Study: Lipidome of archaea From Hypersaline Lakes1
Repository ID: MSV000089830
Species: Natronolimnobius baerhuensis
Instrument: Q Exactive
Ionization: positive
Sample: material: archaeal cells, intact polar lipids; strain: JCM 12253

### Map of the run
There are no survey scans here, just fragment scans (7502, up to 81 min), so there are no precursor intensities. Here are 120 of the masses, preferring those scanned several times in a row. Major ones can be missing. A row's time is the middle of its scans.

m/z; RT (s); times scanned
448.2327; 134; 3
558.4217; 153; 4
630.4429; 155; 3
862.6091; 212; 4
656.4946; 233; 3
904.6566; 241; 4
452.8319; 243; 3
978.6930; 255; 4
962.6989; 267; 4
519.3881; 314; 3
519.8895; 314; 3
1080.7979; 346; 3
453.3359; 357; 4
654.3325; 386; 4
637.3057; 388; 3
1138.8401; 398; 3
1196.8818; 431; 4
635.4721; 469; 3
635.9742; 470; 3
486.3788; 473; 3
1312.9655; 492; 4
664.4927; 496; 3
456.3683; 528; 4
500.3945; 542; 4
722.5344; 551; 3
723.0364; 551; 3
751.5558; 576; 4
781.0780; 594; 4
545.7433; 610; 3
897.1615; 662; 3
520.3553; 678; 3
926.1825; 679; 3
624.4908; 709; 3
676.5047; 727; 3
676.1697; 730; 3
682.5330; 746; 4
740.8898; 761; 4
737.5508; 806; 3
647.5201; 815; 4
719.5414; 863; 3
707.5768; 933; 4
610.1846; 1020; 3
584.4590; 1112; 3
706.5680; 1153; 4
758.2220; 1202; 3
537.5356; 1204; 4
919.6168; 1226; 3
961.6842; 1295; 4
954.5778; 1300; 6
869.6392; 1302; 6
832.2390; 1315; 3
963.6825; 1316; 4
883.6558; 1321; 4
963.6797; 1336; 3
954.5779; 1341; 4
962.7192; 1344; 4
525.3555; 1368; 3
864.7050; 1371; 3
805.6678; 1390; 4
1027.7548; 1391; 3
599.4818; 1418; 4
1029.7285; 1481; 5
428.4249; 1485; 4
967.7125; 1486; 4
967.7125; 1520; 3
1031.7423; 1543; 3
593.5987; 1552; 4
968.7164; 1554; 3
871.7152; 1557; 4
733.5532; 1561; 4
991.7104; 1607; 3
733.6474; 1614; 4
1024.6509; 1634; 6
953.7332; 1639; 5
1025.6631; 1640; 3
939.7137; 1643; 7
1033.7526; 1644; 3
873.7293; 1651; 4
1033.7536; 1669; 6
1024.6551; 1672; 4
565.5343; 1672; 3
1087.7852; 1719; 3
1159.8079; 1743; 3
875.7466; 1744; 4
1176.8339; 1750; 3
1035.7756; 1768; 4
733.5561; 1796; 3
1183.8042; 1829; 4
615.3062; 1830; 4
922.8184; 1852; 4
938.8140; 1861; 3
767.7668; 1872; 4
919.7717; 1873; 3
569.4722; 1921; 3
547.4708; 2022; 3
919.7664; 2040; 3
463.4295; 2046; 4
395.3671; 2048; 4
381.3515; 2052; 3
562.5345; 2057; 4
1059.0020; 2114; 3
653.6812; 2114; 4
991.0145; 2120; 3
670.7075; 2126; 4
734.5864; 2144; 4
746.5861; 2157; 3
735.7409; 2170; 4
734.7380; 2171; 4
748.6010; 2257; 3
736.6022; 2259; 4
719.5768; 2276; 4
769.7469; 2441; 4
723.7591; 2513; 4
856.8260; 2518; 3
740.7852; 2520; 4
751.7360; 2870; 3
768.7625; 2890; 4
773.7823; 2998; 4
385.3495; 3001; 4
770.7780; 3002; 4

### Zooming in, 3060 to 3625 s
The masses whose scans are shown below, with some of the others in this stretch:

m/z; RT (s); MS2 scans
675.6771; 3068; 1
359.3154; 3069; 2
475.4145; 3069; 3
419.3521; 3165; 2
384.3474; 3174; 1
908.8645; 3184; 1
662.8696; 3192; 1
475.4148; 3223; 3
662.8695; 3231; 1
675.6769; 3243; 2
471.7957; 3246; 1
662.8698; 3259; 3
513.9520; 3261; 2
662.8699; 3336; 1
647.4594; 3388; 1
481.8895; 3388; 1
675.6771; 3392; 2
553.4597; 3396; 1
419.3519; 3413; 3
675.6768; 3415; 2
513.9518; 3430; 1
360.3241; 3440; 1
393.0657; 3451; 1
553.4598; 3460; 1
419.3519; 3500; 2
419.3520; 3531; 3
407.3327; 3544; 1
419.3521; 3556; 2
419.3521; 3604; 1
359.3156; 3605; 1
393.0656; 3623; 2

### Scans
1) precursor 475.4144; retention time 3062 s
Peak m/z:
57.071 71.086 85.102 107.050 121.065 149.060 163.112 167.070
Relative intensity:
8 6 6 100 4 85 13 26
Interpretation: Likely octadecyl 3-(3-tert-butyl-4-hydroxyphenyl)propanoate, CCCCCCCCCCCCCCCCCCOC(=O)CCc1ccc(O)c(C(C)(C)C)c1 or a close isomer (C31H54O3, [M+H]+). Likely class: Fatty Acyls.
Assigned peaks:
- 167.070 C9H11O3+
- 163.112 C11H15O+
- 149.060 C9H9O2+
- 107.050 C7H7O+
- 85.102 C6H13+
- 71.086 C5H11+
- 57.071 C4H9+

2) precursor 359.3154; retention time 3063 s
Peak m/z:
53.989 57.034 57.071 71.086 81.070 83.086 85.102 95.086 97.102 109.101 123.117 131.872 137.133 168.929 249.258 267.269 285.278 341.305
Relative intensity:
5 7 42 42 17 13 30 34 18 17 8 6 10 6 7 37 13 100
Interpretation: Probably MG 18:0, C21H42O4, as [M+H]+.
Assigned peaks:
- 267.269 C18H35O+ loss of C3H8O3
- 249.258 C18H33+
- 137.133 C10H17+
- 123.117 C9H15+
- 109.101 C8H13+
- 97.102 C7H13+
- 95.086 C7H11+
- 85.102 C6H13+
- 83.086 C6H11+
- 81.070 C6H9+
- 71.086 C5H11+
- 57.071 C4H9+
- 57.034 C3H5O+

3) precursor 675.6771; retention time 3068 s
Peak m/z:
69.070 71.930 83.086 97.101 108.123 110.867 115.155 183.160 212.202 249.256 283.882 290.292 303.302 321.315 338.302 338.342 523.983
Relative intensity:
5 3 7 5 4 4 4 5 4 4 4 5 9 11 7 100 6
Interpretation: The ion is C44H87N2O2+.

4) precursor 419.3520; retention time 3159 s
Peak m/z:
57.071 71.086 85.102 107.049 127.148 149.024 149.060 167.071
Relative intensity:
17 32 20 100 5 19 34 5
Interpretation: C27H47O3+; most likely C27H46O3 as [M+H]+. No structure assigned. Likely class: Fatty Acyls.
Candidates for C27H46O3 [M+H]+, with the chance of each:
- octadecyl 3-(4-hydroxyphenyl)propanoate, CCCCCCCCCCCCCCCCCCOC(=O)CCc1ccc(O)cc1: 0.29
- something else: 0.71
Assigned peaks:
- 167.071 C9H11O3+
- 149.060 C9H9O2+
- 127.148 C9H19+
- 107.049 C7H7O+
- 85.102 C6H13+
- 71.086 C5H11+
- 57.071 C4H9+

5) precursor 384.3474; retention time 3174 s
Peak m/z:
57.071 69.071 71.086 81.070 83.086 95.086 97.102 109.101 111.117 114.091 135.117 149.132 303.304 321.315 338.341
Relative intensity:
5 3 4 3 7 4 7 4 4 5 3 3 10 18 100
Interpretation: The ion is C23H46NO3+.

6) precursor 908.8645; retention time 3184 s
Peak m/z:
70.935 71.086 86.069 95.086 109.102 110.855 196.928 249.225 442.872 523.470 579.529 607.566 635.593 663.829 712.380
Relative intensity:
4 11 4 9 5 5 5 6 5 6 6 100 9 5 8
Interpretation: Lipid: TG 54:0 (C57H110O6, [M+NH4]+).
Assigned peaks:
- 109.102 C8H13+
- 95.086 C7H11+
- 71.086 C5H11+

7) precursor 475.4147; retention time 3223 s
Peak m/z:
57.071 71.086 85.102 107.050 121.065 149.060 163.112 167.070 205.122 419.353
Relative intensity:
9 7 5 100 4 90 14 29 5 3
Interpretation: Likely octadecyl 3-(3-tert-butyl-4-hydroxyphenyl)propanoate, CCCCCCCCCCCCCCCCCCOC(=O)CCc1ccc(O)c(C(C)(C)C)c1 or a close isomer (C31H54O3, [M+H]+).
Assigned peaks:
- 167.070 C9H11O3+
- 163.112 C11H15O+
- 149.060 C9H9O2+
- 121.065 C8H9O+
- 107.050 C7H7O+
- 85.102 C6H13+
- 71.086 C5H11+
- 57.071 C4H9+

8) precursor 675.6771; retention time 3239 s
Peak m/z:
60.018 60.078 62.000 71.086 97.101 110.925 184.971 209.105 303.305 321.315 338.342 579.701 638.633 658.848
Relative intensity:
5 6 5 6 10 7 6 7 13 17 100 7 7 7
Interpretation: The ion is C44H87N2O2+. A better scan would help confirm this.

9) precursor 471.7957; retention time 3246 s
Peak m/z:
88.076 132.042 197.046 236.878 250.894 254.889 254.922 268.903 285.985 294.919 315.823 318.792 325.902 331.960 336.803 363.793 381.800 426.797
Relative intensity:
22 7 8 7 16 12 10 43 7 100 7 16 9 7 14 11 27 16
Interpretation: Likely inorganic or metal-containing ion.

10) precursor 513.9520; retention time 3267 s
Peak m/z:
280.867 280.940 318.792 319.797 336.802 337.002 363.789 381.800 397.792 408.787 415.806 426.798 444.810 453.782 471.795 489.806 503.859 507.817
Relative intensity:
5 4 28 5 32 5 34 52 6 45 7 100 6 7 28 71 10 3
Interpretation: Likely inorganic or metal-containing ion.

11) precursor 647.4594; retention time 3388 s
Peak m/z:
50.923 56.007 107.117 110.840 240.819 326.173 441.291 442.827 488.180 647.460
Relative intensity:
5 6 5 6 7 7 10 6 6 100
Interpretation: Ion formula probably C42H64O3P+.

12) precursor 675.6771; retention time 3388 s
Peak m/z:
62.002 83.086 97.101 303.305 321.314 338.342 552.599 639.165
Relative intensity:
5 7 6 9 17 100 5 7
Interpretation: The ion is C44H87N2O2+.
Assigned peaks:
- 338.342 C22H44NO+
- 303.305 C22H39+
- 97.101 C7H13+
- 83.086 C6H11+
- 62.002 C4N+

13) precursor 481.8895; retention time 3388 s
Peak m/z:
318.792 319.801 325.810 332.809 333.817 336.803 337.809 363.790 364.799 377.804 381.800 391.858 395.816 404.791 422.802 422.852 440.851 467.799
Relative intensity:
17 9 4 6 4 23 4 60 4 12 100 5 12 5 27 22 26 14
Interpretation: Likely inorganic or metal-containing ion.

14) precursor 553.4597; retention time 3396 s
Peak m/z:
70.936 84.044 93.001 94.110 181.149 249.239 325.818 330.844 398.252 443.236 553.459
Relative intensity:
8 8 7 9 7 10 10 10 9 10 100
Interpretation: The ion is C35H62NaO3+. This ion alone may not settle the call.

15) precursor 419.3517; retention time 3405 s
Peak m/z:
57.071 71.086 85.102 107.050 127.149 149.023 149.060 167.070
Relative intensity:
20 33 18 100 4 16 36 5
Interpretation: C27H47O3+; most likely C27H46O3 as [M+H]+. No structure assigned. Likely class: Fatty Acyls.
Candidates for C27H46O3 [M+H]+, with the chance of each:
- octadecyl 3-(4-hydroxyphenyl)propanoate, CCCCCCCCCCCCCCCCCCOC(=O)CCc1ccc(O)cc1: 0.29
- something else: 0.71
Assigned peaks:
- 167.070 C9H11O3+
- 149.060 C9H9O2+
- 127.149 C9H19+
- 107.050 C7H7O+
- 85.102 C6H13+
- 71.086 C5H11+
- 57.071 C4H9+

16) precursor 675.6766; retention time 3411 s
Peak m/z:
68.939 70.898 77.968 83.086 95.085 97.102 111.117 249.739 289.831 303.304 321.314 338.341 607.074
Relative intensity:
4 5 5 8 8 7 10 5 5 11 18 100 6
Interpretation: Ion formula probably C44H87N2O2+. The call may need more than this one scan.

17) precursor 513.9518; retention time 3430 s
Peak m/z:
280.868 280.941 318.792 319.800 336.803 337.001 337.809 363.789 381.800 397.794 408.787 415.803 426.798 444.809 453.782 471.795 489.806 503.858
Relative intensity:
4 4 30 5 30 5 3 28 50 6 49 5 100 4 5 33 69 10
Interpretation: Likely inorganic or metal-containing ion.

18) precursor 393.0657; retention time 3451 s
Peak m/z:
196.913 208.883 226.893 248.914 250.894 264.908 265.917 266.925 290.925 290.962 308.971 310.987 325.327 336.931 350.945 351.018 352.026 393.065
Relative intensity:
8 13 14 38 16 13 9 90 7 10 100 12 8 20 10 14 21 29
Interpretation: Likely inorganic or metal-containing ion.

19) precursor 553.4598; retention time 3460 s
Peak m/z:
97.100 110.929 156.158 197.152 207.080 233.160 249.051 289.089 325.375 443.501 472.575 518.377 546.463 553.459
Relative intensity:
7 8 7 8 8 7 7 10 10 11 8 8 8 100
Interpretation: The ion is C35H62NaO3+. This ion alone may not settle the call.

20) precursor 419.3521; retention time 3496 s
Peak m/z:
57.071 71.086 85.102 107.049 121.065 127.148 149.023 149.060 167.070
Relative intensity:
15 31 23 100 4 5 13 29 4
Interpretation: C27H47O3+; most likely C27H46O3 as [M+H]+. No structure assigned.
Candidates for C27H46O3 [M+H]+, with the chance of each:
- octadecyl 3-(4-hydroxyphenyl)propanoate, CCCCCCCCCCCCCCCCCCOC(=O)CCc1ccc(O)cc1: 0.29
- something else: 0.71
Assigned peaks:
- 149.060 C9H9O2+
- 127.148 C9H19+
- 107.049 C7H7O+
- 85.102 C6H13+
- 71.086 C5H11+
- 57.071 C4H9+

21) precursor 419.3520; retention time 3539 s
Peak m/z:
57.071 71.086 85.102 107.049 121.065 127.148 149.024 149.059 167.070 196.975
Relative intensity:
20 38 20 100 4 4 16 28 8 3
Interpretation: C27H47O3+; most likely C27H46O3 as [M+H]+. No structure assigned.
Candidates for C27H46O3 [M+H]+, with the chance of each:
- octadecyl 3-(4-hydroxyphenyl)propanoate, CCCCCCCCCCCCCCCCCCOC(=O)CCc1ccc(O)cc1: 0.29
- something else: 0.71
Assigned peaks:
- 167.070 C9H11O3+
- 149.059 C9H9O2+
- 127.148 C9H19+
- 107.049 C7H7O+
- 85.102 C6H13+
- 71.086 C5H11+
- 57.071 C4H9+

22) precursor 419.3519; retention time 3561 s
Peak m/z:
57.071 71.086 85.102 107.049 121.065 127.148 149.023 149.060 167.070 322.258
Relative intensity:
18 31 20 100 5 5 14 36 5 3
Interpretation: C27H47O3+; most likely C27H46O3 as [M+H]+. No structure assigned. Likely class: Fatty Acyls.
Candidates for C27H46O3 [M+H]+, with the chance of each:
- octadecyl 3-(4-hydroxyphenyl)propanoate, CCCCCCCCCCCCCCCCCCOC(=O)CCc1ccc(O)cc1: 0.29
- something else: 0.71
Assigned peaks:
- 149.060 C9H9O2+
- 127.148 C9H19+
- 121.065 C8H9O+
- 107.049 C7H7O+
- 85.102 C6H13+
- 71.086 C5H11+
- 57.071 C4H9+

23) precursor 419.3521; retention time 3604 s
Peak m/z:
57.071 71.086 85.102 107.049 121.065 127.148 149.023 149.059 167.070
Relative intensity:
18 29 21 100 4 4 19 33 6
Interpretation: C27H47O3+; most likely C27H46O3 as [M+H]+. No structure assigned.
Candidates for C27H46O3 [M+H]+, with the chance of each:
- octadecyl 3-(4-hydroxyphenyl)propanoate, CCCCCCCCCCCCCCCCCCOC(=O)CCc1ccc(O)cc1: 0.29
- something else: 0.71
Assigned peaks:
- 167.070 C9H11O3+
- 149.059 C9H9O2+
- 121.065 C8H9O+
- 107.049 C7H7O+
- 85.102 C6H13+
- 71.086 C5H11+
- 57.071 C4H9+

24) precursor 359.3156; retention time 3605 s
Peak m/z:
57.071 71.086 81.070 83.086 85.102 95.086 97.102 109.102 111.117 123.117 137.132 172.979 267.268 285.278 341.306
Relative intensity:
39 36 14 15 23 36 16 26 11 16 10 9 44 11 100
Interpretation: Probably MG 18:0, C21H42O4, as [M+H]+.
Assigned peaks:
- 341.306 C21H41O3+ loss of H2O
- 123.117 C9H15+
- 111.117 C8H15+
- 109.102 C8H13+
- 97.102 C7H13+
- 95.086 C7H11+
- 85.102 C6H13+
- 83.086 C6H11+
- 81.070 C6H9+
- 71.086 C5H11+
- 57.071 C4H9+

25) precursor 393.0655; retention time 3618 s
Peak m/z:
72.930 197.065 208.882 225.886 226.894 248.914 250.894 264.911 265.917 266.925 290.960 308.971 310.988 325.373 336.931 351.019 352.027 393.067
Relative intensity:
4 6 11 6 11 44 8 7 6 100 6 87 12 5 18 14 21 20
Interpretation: Likely inorganic or metal-containing ion.

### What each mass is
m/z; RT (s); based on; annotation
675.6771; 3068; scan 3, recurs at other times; probably C44H87N2O2+ (perhaps background, or a peak's tail)
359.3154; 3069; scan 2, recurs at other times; likely MG 18:0, C21H42O4 [M+H]+ (perhaps background, or a peak's tail)
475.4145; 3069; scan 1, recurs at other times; likely octadecyl 3-(3-tert-butyl-4-hydroxyphenyl)propanoate or an isomer, C31H54O3 [M+H]+, usually a lab contaminant (perhaps background, or a peak's tail)
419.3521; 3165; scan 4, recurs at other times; probably C27H46O3 [M+H]+ (perhaps background, or a peak's tail)
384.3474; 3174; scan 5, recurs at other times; probably C23H46NO3+ (perhaps background, or a peak's tail)
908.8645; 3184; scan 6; TG 54:0, C57H110O6 [M+NH4]+
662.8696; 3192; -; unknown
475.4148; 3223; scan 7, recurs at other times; likely octadecyl 3-(3-tert-butyl-4-hydroxyphenyl)propanoate or an isomer, C31H54O3 [M+H]+, usually a lab contaminant (perhaps background, or a peak's tail)
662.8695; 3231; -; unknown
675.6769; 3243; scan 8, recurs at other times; probably C44H87N2O2+ (perhaps background, or a peak's tail)
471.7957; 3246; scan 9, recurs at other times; probably an inorganic or metal-containing ion (perhaps background, or a peak's tail)
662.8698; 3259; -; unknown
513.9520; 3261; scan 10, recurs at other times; probably an inorganic or metal-containing ion (perhaps background, or a peak's tail)
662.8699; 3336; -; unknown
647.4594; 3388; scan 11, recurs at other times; tentatively C42H64O3P+ (perhaps background, or a peak's tail)
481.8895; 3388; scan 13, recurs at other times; probably an inorganic or metal-containing ion (perhaps background, or a peak's tail)
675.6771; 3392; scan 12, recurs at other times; C44H87N2O2+ (perhaps background, or a peak's tail)
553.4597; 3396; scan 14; probably C35H62NaO3+
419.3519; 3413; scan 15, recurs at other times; probably C27H46O3 [M+H]+ (perhaps background, or a peak's tail)
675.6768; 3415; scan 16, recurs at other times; tentatively C44H87N2O2+ (perhaps background, or a peak's tail)
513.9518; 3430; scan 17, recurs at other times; probably an inorganic or metal-containing ion (perhaps background, or a peak's tail)
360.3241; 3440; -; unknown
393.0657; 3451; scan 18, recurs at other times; probably an inorganic or metal-containing ion (perhaps background, or a peak's tail)
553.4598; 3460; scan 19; probably C35H62NaO3+
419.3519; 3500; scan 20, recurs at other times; probably C27H46O3 [M+H]+ (perhaps background, or a peak's tail)
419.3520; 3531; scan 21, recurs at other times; probably C27H46O3 [M+H]+ (perhaps background, or a peak's tail)
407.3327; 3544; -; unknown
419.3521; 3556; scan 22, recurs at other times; probably C27H46O3 [M+H]+ (perhaps background, or a peak's tail)
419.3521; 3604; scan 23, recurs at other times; probably C27H46O3 [M+H]+ (perhaps background, or a peak's tail)
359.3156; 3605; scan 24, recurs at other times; likely MG 18:0, C21H42O4 [M+H]+ (perhaps background, or a peak's tail)
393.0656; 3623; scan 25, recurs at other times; probably an inorganic or metal-containing ion (perhaps background, or a peak's tail)